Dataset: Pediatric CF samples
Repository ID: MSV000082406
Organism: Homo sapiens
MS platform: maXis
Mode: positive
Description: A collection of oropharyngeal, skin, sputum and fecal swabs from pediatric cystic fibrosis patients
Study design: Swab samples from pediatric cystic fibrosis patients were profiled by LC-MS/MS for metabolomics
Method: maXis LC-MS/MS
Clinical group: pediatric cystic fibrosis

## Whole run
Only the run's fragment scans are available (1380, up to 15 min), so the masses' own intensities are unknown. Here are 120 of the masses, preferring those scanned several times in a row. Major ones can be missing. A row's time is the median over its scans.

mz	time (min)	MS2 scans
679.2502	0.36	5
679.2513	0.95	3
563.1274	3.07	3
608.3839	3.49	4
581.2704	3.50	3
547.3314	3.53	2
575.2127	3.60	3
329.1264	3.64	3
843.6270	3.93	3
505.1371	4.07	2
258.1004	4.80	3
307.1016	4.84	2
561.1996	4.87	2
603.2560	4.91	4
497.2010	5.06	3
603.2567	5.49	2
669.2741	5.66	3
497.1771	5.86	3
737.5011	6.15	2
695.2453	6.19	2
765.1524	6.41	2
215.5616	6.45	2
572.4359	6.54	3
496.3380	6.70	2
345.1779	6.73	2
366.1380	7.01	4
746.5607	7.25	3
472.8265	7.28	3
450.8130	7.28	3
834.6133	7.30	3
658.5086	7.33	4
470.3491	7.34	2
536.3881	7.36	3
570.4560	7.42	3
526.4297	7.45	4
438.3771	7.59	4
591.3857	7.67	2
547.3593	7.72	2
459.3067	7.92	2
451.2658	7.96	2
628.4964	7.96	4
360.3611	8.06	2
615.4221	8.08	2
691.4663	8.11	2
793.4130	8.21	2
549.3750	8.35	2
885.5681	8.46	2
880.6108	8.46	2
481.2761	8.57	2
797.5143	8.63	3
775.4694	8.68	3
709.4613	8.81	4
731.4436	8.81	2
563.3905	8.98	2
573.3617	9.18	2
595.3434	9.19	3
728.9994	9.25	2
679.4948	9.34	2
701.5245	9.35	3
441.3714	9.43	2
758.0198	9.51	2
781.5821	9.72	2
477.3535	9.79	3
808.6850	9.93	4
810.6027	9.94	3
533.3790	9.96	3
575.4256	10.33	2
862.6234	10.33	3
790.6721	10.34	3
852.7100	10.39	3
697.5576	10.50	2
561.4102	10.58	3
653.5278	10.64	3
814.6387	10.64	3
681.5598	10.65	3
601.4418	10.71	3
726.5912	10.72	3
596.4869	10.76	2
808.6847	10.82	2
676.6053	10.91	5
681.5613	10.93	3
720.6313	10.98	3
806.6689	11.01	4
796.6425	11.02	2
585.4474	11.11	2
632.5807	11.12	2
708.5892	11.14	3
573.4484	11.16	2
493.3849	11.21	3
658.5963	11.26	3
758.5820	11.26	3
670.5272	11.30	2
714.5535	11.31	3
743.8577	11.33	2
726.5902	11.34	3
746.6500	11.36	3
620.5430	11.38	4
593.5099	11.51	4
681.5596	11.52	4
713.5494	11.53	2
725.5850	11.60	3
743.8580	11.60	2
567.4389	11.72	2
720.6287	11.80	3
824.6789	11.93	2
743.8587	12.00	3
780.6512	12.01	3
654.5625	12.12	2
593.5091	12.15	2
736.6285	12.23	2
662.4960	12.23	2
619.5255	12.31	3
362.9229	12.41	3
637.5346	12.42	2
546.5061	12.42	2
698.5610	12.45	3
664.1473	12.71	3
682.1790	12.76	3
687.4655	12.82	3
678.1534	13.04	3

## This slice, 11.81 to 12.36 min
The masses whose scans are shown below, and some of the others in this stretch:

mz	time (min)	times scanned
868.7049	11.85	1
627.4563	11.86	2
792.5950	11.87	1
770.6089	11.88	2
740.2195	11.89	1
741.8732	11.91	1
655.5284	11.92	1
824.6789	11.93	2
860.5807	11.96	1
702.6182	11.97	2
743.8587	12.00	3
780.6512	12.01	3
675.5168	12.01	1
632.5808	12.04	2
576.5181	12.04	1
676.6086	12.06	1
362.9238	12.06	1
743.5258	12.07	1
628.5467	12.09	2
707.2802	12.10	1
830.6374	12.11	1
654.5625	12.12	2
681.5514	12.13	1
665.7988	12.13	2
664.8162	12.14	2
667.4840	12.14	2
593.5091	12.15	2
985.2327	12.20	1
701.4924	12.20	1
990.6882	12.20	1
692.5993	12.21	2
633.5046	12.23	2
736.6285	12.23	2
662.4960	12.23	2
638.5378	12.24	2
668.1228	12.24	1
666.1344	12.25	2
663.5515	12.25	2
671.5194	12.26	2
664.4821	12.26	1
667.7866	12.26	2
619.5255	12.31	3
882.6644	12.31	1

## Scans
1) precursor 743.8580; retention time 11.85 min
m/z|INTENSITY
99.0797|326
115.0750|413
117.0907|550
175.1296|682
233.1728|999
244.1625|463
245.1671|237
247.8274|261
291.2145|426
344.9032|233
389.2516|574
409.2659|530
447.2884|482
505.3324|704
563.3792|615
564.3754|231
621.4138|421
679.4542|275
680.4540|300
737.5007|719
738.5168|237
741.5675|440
By mass alone: 117.0907 C6H13O2+, 115.0750 C6H11O2+. Formula: undetermined. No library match.

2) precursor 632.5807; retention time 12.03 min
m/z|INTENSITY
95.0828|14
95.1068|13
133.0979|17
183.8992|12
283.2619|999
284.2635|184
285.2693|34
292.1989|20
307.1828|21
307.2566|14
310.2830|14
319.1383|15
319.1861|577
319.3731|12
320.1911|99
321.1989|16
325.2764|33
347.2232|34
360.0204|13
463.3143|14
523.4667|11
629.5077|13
[M+NH4]+ of C37H74O6; a weak lead is CCCCCCCCCCCCCCCC(=O)OCCOCCOCCOCCOCCCCCCCCCCCCC or something close to it.
Peak assignments: m/z 283.2619 C18H35O2+
Structure candidates for C37H74O6 [M+NH4]+, most likely first: CCCCCCCCCCCCCCCC(=O)OCCOCCOCCOCCOCCCCCCCCCCCCC 0.39; other 0.61

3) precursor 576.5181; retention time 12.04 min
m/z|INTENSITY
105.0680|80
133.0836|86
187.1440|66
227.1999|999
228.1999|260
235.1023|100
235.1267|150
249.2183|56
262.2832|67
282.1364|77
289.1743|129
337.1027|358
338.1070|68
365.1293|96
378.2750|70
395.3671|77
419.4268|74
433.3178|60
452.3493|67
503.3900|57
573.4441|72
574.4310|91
C33H70NO6+; most likely C33H66O6 as [M+NH4]+. No structure assigned. Class: Fatty Acyls. A better scan would help confirm this.
Peak assignments: m/z 227.1999 C14H27O2+
Structure candidates for C33H66O6 [M+NH4]+, most likely first: 2-[2-[2-(2-tridecoxyethoxy)ethoxy]ethoxy]ethyl dodecanoate, CCCCCCCCCCCCCOCCOCCOCCOCCOC(=O)CCCCCCCCCCC 0.41; other 0.59

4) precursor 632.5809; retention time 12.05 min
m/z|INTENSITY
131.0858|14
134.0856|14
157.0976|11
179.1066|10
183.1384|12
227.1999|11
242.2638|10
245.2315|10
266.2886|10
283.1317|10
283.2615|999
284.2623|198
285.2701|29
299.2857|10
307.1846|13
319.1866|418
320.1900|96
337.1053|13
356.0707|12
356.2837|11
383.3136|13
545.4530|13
[M+NH4]+ of C37H74O6; a weak lead is CCCCCCCCCCCCCCCC(=O)OCCOCCOCCOCCOCCCCCCCCCCCCC or something close to it. Class: Fatty Acyls.
Peak assignments: m/z 283.2615 C18H35O2+
Structure candidates for C37H74O6 [M+NH4]+, most likely first: CCCCCCCCCCCCCCCC(=O)OCCOCCOCCOCCOCCCCCCCCCCCCC 0.39; other 0.61

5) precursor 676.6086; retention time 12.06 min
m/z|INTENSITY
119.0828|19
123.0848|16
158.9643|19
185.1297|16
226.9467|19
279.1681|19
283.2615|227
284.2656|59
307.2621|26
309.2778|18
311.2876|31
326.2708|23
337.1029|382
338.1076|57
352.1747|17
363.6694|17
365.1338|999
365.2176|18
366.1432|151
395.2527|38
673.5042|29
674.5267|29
Ion formula probably C39H82NO7+.

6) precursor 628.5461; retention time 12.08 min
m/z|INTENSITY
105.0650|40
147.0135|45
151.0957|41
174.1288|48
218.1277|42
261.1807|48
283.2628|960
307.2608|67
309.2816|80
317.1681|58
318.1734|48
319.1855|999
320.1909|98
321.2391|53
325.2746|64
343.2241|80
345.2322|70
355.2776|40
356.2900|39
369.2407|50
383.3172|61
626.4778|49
Ion formula probably C37H74NO6+. A better scan would help confirm this. Much of the strong signal is not assigned to this ion.

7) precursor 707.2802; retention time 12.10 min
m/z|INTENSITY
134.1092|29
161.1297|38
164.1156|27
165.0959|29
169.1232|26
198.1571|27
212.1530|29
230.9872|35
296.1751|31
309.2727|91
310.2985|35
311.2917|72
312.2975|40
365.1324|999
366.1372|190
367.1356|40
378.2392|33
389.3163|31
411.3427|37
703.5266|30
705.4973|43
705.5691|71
Ion formula probably C40H44NaO10+.
Peak assignments: m/z 365.1324 C29H17+

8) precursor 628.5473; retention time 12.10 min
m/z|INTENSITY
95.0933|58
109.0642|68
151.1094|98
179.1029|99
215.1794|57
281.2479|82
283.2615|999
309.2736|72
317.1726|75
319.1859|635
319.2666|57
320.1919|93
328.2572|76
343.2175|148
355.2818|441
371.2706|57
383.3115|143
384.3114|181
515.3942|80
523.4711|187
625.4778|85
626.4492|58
Ion formula probably C37H74NO6+.
Peak assignments: m/z 109.0642 C7H9O+; m/z 215.1794 C16H23+; m/z 281.2479 C18H33O2+; m/z 283.2615 C18H35O2+; m/z 355.2818 C21H39O4+; m/z 384.3114 C22H42NO4+; m/z 523.4711 C33H63O4+ loss of C4H11NO2

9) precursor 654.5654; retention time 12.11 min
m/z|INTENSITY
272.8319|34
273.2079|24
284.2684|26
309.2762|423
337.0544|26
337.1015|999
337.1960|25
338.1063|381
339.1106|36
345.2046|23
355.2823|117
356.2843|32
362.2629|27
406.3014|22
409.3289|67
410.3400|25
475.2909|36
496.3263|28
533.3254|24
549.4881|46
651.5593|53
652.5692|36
Ion formula probably C37H77NNaO6+. This ion alone may not settle the call.

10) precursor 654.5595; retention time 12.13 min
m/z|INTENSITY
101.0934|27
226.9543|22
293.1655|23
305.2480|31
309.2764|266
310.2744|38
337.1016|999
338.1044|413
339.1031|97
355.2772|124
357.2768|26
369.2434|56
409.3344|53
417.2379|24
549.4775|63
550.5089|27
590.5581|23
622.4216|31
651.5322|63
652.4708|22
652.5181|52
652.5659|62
Ion formula probably C37H77NNaO6+. This ion alone may not settle the call.

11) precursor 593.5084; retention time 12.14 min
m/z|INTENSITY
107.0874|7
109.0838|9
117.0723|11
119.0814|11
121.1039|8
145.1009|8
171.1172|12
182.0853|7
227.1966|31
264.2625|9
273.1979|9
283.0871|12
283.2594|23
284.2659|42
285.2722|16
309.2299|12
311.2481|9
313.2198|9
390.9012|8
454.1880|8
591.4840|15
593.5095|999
Ion formula probably C35H70NaO5+. This ion alone may not settle the call.

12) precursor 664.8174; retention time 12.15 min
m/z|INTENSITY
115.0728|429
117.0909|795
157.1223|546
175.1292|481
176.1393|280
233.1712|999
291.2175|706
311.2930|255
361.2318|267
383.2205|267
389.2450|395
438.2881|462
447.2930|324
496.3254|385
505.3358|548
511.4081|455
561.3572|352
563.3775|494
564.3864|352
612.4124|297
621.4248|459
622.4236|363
By mass alone: 157.1223 C9H17O2+, 117.0909 C6H13O2+. Formula: undetermined. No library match.

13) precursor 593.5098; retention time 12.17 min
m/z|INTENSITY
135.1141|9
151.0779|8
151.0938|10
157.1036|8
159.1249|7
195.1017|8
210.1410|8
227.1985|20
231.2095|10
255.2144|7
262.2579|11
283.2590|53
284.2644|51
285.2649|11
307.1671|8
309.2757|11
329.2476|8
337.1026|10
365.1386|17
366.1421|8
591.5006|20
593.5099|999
Ion formula probably C35H70NaO5+. This ion alone may not settle the call.

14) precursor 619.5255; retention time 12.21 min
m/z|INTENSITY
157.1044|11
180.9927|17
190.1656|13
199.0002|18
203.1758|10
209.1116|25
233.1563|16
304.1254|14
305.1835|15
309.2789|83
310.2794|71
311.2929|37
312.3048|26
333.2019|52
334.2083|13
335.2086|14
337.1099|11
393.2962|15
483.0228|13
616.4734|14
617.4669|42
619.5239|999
Ion formula probably C37H72NaO5+. This ion alone may not settle the call.

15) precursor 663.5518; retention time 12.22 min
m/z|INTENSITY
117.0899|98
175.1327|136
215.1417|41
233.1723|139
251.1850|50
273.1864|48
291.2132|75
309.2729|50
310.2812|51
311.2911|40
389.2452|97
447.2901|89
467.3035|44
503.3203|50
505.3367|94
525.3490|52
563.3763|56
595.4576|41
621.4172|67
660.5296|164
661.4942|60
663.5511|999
Ion formula probably C41H75O6+. A better scan would help confirm this.

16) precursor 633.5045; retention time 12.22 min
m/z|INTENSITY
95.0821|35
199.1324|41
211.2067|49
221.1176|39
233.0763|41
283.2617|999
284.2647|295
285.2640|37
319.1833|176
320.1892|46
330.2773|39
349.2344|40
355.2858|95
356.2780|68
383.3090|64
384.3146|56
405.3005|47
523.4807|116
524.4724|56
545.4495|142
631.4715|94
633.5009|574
Ion formula probably C37H70NaO6+.
Peak assignments: m/z 199.1324 C11H19O3+; m/z 283.2617 C18H35O2+; m/z 523.4807 C35H64NaO+ loss of C2H6O5; m/z 545.4495 C33H62NaO4+ loss of C4H8O2; m/z 633.5009 C37H70NaO6+ precursor

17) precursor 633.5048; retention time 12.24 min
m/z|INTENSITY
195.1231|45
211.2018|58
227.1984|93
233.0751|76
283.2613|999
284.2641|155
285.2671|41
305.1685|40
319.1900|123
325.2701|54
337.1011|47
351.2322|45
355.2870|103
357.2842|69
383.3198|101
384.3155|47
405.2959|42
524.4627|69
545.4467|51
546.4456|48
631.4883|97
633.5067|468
Ion formula probably C37H70NaO6+.
Peak assignments: m/z 195.1231 C8H19O5+; m/z 283.2613 C18H35O2+; m/z 325.2701 C18H38NaO3+; m/z 405.2959 C23H42NaO4+; m/z 633.5067 C37H70NaO6+ precursor

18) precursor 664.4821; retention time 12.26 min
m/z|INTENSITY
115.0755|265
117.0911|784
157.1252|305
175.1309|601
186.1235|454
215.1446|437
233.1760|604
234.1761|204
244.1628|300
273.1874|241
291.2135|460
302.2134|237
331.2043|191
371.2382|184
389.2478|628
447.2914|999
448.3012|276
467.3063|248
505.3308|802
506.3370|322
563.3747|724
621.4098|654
By mass alone: 117.0911 C6H13O2+, 115.0755 C6H11O2+. Formula: undetermined. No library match.

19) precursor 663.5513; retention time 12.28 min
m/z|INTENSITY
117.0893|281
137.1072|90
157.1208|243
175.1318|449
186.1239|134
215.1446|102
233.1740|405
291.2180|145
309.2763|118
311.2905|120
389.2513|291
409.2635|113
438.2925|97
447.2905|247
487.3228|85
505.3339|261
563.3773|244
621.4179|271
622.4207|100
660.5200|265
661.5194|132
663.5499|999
Ion formula probably C41H75O6+. A better scan would help confirm this.

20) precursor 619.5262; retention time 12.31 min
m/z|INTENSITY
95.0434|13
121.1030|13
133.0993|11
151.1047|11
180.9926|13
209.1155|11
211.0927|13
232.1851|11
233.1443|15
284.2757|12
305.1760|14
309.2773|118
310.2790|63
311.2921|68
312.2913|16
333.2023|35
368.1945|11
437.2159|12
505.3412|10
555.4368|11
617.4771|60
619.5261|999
C37H72NaO5+; most likely C37H72O5 as [M+Na]+. No structure assigned. This ion alone may not settle the call.
Peak assignments: m/z 209.1155 C12H17O3+; m/z 211.0927 C9H16NaO4+; m/z 309.2773 C20H37O2+; m/z 311.2921 C20H39O2+; m/z 619.5261 C37H72NaO5+ precursor

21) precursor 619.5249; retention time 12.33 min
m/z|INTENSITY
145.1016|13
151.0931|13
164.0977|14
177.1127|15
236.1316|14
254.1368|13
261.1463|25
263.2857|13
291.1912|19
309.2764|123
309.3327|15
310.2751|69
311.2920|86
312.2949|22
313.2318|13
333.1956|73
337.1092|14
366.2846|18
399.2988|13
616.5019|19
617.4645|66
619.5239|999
Ion formula probably C37H72NaO5+. This ion alone may not settle the call.

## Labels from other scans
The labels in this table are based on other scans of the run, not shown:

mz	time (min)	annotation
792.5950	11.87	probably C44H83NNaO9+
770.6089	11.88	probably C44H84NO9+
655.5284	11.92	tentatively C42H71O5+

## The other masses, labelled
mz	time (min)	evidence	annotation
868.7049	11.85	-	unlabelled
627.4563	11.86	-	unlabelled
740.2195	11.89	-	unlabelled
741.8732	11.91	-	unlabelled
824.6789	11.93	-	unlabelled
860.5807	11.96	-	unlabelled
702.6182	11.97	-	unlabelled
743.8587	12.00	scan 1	unlabelled
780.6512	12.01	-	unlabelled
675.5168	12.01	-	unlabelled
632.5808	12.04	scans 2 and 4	tentatively CCCCCCCCCCCCCCCC(=O)OCCOCCOCCOCCOCCCCCCCCCCCCC or an isomer, C37H74O6 [M+NH4]+, usually a lab contaminant
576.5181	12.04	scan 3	probably C33H66O6 [M+NH4]+
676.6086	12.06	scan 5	tentatively C39H82NO7+
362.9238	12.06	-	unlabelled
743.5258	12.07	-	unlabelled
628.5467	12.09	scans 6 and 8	tentatively C37H74NO6+ (the spectrum may be mixed)
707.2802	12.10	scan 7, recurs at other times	tentatively C40H44NaO10+ (perhaps background, or a peak's tail)
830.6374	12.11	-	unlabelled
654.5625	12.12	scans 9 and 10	tentatively C37H77NNaO6+
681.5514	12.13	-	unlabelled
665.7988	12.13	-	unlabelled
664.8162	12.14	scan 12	unlabelled
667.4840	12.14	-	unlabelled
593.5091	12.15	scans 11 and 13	tentatively C35H70NaO5+
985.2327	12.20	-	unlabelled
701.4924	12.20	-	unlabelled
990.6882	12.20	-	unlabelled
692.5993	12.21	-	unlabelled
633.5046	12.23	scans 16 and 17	tentatively C37H70NaO6+
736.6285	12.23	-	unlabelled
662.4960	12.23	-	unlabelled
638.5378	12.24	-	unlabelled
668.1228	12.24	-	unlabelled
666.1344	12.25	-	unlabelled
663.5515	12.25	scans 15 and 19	tentatively C41H75O6+
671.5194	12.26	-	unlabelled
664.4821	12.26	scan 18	unlabelled
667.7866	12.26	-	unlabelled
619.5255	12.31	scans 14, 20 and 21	probably C37H72O5 [M+Na]+
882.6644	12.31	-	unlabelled